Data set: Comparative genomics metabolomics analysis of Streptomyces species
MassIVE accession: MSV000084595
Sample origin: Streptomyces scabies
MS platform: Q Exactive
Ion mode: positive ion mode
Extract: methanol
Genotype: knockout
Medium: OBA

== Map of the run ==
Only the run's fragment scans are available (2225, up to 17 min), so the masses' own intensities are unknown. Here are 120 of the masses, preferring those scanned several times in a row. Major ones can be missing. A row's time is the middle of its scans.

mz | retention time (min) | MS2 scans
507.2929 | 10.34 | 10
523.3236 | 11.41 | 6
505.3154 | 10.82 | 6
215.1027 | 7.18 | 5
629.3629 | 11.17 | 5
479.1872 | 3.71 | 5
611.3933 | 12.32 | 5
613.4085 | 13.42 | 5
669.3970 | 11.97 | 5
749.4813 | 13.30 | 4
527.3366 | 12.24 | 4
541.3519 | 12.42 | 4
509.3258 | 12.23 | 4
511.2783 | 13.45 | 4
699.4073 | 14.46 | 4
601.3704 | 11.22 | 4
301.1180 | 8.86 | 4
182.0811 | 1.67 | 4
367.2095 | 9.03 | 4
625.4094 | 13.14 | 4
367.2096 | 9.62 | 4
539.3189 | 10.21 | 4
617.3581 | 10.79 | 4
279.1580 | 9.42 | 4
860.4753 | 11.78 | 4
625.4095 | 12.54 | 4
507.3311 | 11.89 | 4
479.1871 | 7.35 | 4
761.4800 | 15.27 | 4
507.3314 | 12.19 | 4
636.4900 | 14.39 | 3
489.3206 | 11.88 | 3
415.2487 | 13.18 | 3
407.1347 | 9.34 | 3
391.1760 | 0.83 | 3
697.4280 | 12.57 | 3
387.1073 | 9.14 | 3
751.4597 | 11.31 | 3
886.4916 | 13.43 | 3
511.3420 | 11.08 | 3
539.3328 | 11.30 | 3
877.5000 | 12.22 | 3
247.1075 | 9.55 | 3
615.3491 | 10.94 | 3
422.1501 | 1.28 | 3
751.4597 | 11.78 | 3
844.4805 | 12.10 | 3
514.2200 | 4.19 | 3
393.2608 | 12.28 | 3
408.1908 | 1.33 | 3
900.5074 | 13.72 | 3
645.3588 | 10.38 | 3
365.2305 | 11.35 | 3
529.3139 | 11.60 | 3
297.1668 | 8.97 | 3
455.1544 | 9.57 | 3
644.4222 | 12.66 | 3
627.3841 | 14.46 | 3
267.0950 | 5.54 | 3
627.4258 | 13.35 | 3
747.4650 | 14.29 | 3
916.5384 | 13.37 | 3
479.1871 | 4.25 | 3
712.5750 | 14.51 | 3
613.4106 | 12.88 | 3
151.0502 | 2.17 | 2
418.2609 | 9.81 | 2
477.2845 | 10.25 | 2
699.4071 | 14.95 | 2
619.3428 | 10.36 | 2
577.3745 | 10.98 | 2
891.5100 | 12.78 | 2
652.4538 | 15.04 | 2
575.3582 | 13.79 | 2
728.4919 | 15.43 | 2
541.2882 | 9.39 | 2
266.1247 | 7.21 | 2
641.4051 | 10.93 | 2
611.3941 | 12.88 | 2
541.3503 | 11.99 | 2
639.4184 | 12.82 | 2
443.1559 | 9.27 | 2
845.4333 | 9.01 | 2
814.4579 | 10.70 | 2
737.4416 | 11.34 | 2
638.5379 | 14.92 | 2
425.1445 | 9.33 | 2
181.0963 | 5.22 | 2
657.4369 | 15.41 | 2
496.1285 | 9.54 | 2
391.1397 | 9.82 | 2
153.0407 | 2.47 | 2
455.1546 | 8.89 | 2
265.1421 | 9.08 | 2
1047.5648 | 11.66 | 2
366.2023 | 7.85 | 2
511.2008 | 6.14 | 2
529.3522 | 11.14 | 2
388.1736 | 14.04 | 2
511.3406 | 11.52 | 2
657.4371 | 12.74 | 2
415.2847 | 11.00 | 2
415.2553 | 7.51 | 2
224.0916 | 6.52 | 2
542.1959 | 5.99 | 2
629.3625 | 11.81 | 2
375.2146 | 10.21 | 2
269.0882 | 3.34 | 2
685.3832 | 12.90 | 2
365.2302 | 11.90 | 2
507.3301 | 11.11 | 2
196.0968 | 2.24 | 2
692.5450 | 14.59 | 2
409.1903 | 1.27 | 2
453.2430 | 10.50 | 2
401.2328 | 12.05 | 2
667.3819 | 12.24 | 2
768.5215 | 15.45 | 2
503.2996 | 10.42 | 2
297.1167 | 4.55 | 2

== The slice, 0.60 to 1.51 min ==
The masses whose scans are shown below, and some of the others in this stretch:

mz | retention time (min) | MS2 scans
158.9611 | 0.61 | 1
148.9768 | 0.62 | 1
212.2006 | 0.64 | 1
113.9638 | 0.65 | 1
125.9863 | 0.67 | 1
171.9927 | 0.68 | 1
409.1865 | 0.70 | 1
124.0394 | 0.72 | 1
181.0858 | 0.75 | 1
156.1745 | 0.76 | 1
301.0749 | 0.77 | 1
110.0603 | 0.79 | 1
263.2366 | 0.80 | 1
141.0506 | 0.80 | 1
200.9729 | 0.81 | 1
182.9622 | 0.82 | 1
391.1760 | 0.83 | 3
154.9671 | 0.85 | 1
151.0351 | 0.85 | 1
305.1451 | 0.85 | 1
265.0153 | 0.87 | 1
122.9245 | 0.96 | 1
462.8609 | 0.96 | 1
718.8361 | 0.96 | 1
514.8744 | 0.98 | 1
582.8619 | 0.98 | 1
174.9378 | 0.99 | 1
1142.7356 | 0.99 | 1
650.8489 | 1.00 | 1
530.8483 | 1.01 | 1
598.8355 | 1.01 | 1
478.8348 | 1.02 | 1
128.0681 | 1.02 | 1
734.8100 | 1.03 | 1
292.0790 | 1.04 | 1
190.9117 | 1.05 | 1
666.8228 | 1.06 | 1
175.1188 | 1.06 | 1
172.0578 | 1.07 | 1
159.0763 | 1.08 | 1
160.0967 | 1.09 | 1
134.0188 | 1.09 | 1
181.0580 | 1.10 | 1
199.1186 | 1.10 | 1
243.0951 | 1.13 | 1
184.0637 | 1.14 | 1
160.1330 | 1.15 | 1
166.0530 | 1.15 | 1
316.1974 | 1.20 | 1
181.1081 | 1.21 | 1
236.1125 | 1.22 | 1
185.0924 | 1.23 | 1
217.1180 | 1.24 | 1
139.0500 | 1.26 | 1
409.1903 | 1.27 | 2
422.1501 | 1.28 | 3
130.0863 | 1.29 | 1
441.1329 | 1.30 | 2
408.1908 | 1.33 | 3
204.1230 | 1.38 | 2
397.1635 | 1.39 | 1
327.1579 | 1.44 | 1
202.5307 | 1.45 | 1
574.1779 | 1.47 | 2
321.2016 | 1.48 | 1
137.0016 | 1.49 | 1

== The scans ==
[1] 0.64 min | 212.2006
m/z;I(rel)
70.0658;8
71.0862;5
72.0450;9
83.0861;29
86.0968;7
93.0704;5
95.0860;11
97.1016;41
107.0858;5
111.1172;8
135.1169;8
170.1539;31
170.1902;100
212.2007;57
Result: Ion C13H26NO+, likely [M+H]+ of C13H25NO; structure open. Estimated probability 0.81.
Possible structures for C13H25NO [M+H]+ (probability):
- N-undec-10-enylacetamide, C=CCCCCCCCCCNC(C)=O, p=0.16
- not listed, p=0.84
Peak assignments:
- 70.0658 C4H8N+
- 71.0862 C5H11+
- 72.0450 C3H6NO+
- 83.0861 C6H11+
- 86.0968 C5H12N+
- 93.0704 C7H9+
- 95.0860 C7H11+
- 97.1016 C7H13+
- 107.0858 C8H11+
- 111.1172 C8H15+
- 135.1169 C10H15+
- 170.1539 C10H20NO+ (loss of C3H6)
- 170.1902 C11H24N+ (loss of C2H2O)
- 212.2007 precursor

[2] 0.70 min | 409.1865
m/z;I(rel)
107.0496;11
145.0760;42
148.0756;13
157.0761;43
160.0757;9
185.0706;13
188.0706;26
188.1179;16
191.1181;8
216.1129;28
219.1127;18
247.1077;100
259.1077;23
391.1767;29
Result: Ion C22H25N4O4+, likely [M+H]+ of C22H24N4O4; structure open. Estimated probability 0.99. Likely class: Carboxylic acids and derivatives.
Possible structures for C22H24N4O4 [M+H]+ (probability):
- CN1C(=O)C(O)(Cc2ccc(O)cc2)N(C)C(=O)C1Cc1c[nH]c2cccc(N)c12 (in silico), p=0.09
- CN1C(=O)C(O)(Cc2cccc(O)c2)N(C)C(=O)C1Cc1c[nH]c2cccc(N)c12 (in silico), p=0.03
- not listed, p=0.88
Peak assignments:
- 107.0496 C7H7O+
- 145.0760 C9H9N2+
- 148.0756 C9H10NO+
- 157.0761 C10H9N2+
- 160.0757 C10H10NO+
- 185.0706 C11H9N2O+
- 188.0706 C11H10NO2+
- 188.1179 C11H14N3+
- 191.1181 C11H15N2O+
- 216.1129 C12H14N3O+
- 219.1127 C12H15N2O2+
- 247.1077 C13H15N2O3+
- 259.1077 C14H15N2O3+
- 391.1767 C22H23N4O3+ (loss of H2O)

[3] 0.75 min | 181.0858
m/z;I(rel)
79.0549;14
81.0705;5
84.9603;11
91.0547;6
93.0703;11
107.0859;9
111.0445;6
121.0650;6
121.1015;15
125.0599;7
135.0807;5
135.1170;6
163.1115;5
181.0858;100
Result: Ion C10H13O3+, likely [M+H]+ of C10H12O3; structure open. Estimated probability 0.85.
Possible structures for C10H12O3 [M+H]+ (probability):
- Anisyl acetate, COc1ccc(COC(C)=O)cc1, p=0.40
- Coniferyl alcohol, COc1cc(C=CCO)ccc1O, p=0.07
- not listed, p=0.53
Peak assignments:
- 79.0549 C6H7+
- 81.0705 C6H9+
- 91.0547 C7H7+ (loss of C3H6O3)
- 93.0703 C7H9+ (loss of C3H4O3)
- 107.0859 C8H11+ (loss of C2H2O3)
- 111.0445 C6H7O2+ (loss of C4H6O)
- 121.0650 C8H9O+ (loss of C2H4O2)
- 125.0599 C7H9O2+ (loss of C3H4O)
- 135.0807 C9H11O+ (loss of CH2O2)
- 181.0858 precursor

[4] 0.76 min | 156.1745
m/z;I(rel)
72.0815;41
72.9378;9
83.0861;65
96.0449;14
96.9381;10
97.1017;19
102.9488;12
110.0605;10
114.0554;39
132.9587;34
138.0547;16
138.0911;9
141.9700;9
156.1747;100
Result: Composition C10H22N+; not identified further.

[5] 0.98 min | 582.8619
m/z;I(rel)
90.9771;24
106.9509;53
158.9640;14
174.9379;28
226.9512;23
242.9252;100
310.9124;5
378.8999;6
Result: Likely inorganic or metal-containing ion. Estimated probability 0.80.

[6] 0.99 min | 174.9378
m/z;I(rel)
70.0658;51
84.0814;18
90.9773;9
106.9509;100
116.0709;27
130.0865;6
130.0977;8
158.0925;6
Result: Reads as salt cluster ion (C2H2O4Na2K+). Estimated probability 0.91.

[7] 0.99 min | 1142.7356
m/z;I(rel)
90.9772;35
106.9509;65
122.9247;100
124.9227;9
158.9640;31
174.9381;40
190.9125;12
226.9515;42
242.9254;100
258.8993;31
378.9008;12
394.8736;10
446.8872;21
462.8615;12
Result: Reads as salt cluster ion (C16H16O32Na15K2+). Estimated probability 0.82.

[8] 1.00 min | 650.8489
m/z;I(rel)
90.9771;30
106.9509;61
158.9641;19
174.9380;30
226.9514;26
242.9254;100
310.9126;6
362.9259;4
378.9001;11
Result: Likely inorganic or metal-containing ion. Estimated probability 0.80.

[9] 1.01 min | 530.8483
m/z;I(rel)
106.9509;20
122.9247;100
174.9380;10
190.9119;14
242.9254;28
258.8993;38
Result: Likely inorganic or metal-containing ion. Estimated probability 0.80.

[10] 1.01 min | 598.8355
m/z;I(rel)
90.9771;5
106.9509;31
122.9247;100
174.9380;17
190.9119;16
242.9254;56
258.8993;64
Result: Likely inorganic or metal-containing ion. Estimated probability 0.80.

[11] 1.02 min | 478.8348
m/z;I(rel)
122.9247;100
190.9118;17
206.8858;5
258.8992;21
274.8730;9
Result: Likely inorganic or metal-containing ion. Estimated probability 0.80.

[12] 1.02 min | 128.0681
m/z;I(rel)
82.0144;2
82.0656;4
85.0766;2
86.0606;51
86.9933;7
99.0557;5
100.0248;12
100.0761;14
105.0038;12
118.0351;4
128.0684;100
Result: Ion C4H11NNaO2+, likely [M+Na]+ of C4H11NO2; structure open. This ion alone may not settle the call. Estimated probability 0.92.
Peak assignments:
- 86.0606 C4H8NO+
- 128.0684 precursor

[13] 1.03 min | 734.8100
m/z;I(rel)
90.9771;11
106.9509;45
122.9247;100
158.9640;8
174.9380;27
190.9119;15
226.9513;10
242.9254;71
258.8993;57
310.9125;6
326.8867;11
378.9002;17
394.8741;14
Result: Reads as salt cluster ion (C10O10F15Na4K2+). Estimated probability 0.88.

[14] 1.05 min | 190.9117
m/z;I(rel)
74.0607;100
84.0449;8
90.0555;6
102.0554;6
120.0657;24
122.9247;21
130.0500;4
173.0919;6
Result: Unassigned.

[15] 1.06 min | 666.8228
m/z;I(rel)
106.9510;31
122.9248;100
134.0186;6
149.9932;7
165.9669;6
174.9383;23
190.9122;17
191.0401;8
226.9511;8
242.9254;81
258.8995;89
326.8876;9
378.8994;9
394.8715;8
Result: Likely inorganic or metal-containing ion. Estimated probability 0.80.

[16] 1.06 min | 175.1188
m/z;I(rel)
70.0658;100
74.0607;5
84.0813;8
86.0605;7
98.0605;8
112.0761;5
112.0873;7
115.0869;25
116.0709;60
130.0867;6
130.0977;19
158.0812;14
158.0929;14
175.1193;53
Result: Likely Arginine, NC(N)=NCCCC(N)C(=O)O (C6H14N4O2, [M+H]+). Estimated probability 0.81. Likely class: Carboxylic acids and derivatives.
Possible structures for C6H14N4O2 [M+H]+ (probability):
- Arginine, NC(N)=NCCCC(N)C(=O)O, p=0.81
- not listed, p=0.19
Peak assignments:
- 70.0658 C4H8N+
- 74.0607 C3H8NO+
- 84.0813 C5H10N+ (loss of CH5N3O2)
- 86.0605 C4H8NO+ (loss of C2H7N3O)
- 98.0605 C5H8NO+ (loss of CH7N3O)
- 112.0873 C5H10N3+ (loss of CH5NO2)
- 115.0869 C5H11N2O+ (loss of CH4N2O)
- 116.0709 C5H10NO2+ (loss of CH5N3)
- 130.0977 C5H12N3O+ (loss of CH3NO)
- 158.0929 C6H12N3O2+ (loss of NH3)
- 175.1193 precursor

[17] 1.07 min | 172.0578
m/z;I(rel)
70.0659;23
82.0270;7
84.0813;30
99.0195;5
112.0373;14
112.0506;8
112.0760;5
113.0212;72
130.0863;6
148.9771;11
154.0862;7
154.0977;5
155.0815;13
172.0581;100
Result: Ion C5H11NNaO4+, likely [M+Na]+ of C5H11NO4; structure open. This scan alone may not settle the call. Estimated probability 0.91.
Peak assignments:
- 70.0659 C4H8N+
- 82.0270 C2H5NNaO+ (loss of C3H6O3)
- 112.0373 C3H7NNaO2+ (loss of C2H4O2)
- 113.0212 C3H6NaO3+ (loss of C2H5NO)
- 172.0581 precursor

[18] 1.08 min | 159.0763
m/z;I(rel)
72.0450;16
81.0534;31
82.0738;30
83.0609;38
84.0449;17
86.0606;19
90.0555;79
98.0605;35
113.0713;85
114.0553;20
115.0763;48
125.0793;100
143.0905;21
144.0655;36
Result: Tentative composition C6H11N2O3+. Estimated probability 0.63.
Peak assignments:
- 72.0450 C3H6NO+ (loss of C3H5NO2)
- 83.0609 C4H7N2+ (loss of C2H4O3)
- 84.0449 C4H6NO+ (loss of C2H5NO2)
- 86.0606 C4H8NO+ (loss of C2H3NO2)
- 90.0555 C3H8NO2+ (loss of C3H3NO)
- 98.0605 C5H8NO+ (loss of CH3NO2)
- 113.0713 C5H9N2O+ (loss of CH2O2)
- 114.0553 C5H8NO2+ (loss of CH3NO)

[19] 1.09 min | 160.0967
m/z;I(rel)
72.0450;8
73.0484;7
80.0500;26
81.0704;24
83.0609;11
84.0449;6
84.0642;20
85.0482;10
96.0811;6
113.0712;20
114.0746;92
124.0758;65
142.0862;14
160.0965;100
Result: Composition C7H14NO3+; not identified further. This scan alone may not settle the call.

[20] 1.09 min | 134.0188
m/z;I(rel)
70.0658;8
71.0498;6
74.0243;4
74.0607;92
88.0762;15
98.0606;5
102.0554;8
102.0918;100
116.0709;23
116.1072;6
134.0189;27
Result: No confident match or formula.

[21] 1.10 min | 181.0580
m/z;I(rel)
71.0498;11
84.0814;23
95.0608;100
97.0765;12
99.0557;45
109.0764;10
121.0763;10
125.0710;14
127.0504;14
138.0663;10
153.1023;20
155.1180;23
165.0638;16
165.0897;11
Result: Tentative composition C6H10N2NaO3+. This ion alone may not settle the call. Estimated probability 0.80.
Peak assignments:
- 71.0498 C4H7O+
- 84.0814 C5H10N+ (loss of CNNaO3)
- 95.0608 C5H7N2+ (loss of CH3NaO3)
- 97.0765 C5H9N2+ (loss of CHNaO3)
- 99.0557 C4H7N2O+ (loss of C2H3NaO2)
- 127.0504 C5H7N2O2+ (loss of CH3NaO)

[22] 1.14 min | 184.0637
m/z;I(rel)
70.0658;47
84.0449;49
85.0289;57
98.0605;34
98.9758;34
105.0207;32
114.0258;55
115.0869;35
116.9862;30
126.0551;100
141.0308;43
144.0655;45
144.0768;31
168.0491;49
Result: Tentative composition C5H14NO4S+. This ion alone may not settle the call. Much of the strong signal is not assigned to this ion.

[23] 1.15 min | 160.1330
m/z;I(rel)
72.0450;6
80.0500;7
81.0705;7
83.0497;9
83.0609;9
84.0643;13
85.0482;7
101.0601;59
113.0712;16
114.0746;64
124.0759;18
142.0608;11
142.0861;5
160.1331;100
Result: Tentative composition C8H18NO2+.

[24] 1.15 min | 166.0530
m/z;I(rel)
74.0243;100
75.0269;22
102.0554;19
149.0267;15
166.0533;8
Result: Likely Methionine sulfoxide, C[S+]([O-])CCC(N)C(=O)O (C5H11NO3S, [M+H]+). Estimated probability 0.85. Likely class: Carboxylic acids and derivatives.
Possible structures for C5H11NO3S [M+H]+ (probability):
- Methionine sulfoxide, C[S+]([O-])CCC(N)C(=O)O, p=0.85
- not listed, p=0.15
Peak assignments:
- 74.0243 C2H4NO2+ (loss of C3H8OS)
- 102.0554 C4H8NO2+ (loss of CH4OS)
- 149.0267 C5H9O3S+ (loss of NH3)
- 166.0533 precursor

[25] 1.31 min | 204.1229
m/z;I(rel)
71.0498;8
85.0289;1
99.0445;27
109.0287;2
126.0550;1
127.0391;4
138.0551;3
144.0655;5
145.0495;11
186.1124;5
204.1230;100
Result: Composition C9H18NO4+; not identified further. Estimated probability 1.00.
Peak assignments:
- 71.0498 C4H7O+
- 85.0289 C4H5O2+
- 99.0445 C5H7O2+
- 109.0287 C6H5O2+
- 126.0550 C6H8NO2+
- 127.0391 C6H7O3+
- 138.0551 C7H8NO2+
- 144.0655 C6H10NO3+ (loss of C3H8O)
- 145.0495 C6H9O4+ (loss of C3H9N)
- 186.1124 C9H16NO3+ (loss of H2O)
- 204.1230 precursor

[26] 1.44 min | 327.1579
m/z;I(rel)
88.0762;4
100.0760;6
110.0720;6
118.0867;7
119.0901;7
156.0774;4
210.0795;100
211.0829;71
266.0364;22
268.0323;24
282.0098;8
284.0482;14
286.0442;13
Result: Fragments with one fitting formula: 118.0867 C5H12NO2+, 100.0760 C5H10NO+.

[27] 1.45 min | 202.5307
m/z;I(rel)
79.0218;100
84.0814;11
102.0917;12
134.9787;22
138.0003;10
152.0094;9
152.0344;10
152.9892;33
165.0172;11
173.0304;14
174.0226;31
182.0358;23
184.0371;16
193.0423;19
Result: Unassigned.

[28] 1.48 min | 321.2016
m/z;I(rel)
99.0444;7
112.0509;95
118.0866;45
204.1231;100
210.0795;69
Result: Fragments with one fitting formula: 118.0866 C5H12NO2+, 112.0509 C4H6N3O+, 99.0444 C5H7O2+.

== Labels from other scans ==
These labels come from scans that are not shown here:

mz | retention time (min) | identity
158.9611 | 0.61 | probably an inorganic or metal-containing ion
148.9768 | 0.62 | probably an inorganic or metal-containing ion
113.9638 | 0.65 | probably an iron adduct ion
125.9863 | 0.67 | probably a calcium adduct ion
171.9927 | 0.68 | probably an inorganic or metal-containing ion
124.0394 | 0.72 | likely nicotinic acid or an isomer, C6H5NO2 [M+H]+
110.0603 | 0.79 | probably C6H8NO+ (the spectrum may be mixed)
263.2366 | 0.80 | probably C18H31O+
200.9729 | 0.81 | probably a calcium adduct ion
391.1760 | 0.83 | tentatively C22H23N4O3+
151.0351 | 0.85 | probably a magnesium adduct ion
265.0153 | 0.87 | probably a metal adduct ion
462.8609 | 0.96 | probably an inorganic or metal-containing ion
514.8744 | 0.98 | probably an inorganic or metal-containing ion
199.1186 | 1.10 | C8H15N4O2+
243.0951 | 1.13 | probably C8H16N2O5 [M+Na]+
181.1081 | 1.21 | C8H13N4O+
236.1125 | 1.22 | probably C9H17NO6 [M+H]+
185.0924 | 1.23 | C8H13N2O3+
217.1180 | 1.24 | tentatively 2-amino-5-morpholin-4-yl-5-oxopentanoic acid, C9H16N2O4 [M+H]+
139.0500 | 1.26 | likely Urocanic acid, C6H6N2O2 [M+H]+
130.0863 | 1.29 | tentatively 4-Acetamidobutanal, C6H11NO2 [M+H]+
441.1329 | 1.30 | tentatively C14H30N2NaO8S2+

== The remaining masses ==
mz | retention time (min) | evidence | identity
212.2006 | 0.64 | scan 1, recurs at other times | probably C13H25NO [M+H]+ (perhaps background, or a peak's tail)
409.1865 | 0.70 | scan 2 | probably C22H24N4O4 [M+H]+
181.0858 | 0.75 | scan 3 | probably C10H12O3 [M+H]+
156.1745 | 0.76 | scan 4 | probably C10H22N+
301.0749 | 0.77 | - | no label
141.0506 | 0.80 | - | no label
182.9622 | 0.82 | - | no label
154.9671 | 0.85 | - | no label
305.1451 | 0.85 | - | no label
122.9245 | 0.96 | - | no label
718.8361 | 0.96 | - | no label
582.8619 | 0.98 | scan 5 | probably an inorganic or metal-containing ion
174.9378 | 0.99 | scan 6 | probably a salt cluster ion
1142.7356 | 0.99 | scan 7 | probably a salt cluster ion
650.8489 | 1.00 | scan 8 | probably an inorganic or metal-containing ion
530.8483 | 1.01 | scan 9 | probably an inorganic or metal-containing ion
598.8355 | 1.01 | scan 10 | probably an inorganic or metal-containing ion
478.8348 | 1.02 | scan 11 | probably an inorganic or metal-containing ion
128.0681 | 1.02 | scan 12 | probably C4H11NO2 [M+Na]+
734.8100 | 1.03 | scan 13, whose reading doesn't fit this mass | no label
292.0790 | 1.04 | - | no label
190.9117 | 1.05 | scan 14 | no label
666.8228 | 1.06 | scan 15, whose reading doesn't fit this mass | no label
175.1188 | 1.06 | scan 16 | likely Arginine, C6H14N4O2 [M+H]+
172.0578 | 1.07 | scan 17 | probably C5H11NO4 [M+Na]+
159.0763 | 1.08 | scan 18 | tentatively C6H11N2O3+
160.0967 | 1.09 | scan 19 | probably C7H14NO3+
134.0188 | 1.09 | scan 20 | no label
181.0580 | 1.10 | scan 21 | tentatively C6H10N2NaO3+
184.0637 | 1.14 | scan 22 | tentatively C5H14NO4S+ (the spectrum may be mixed)
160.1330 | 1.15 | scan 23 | tentatively C8H18NO2+
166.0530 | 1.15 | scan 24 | likely Methionine sulfoxide, C5H11NO3S [M+H]+
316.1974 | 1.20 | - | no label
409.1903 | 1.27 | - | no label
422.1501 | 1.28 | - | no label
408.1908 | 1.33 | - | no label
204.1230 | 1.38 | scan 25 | C9H18NO4+
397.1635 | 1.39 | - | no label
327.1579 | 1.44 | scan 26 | no label
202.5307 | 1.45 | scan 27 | no label
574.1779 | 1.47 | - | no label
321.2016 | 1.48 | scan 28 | no label
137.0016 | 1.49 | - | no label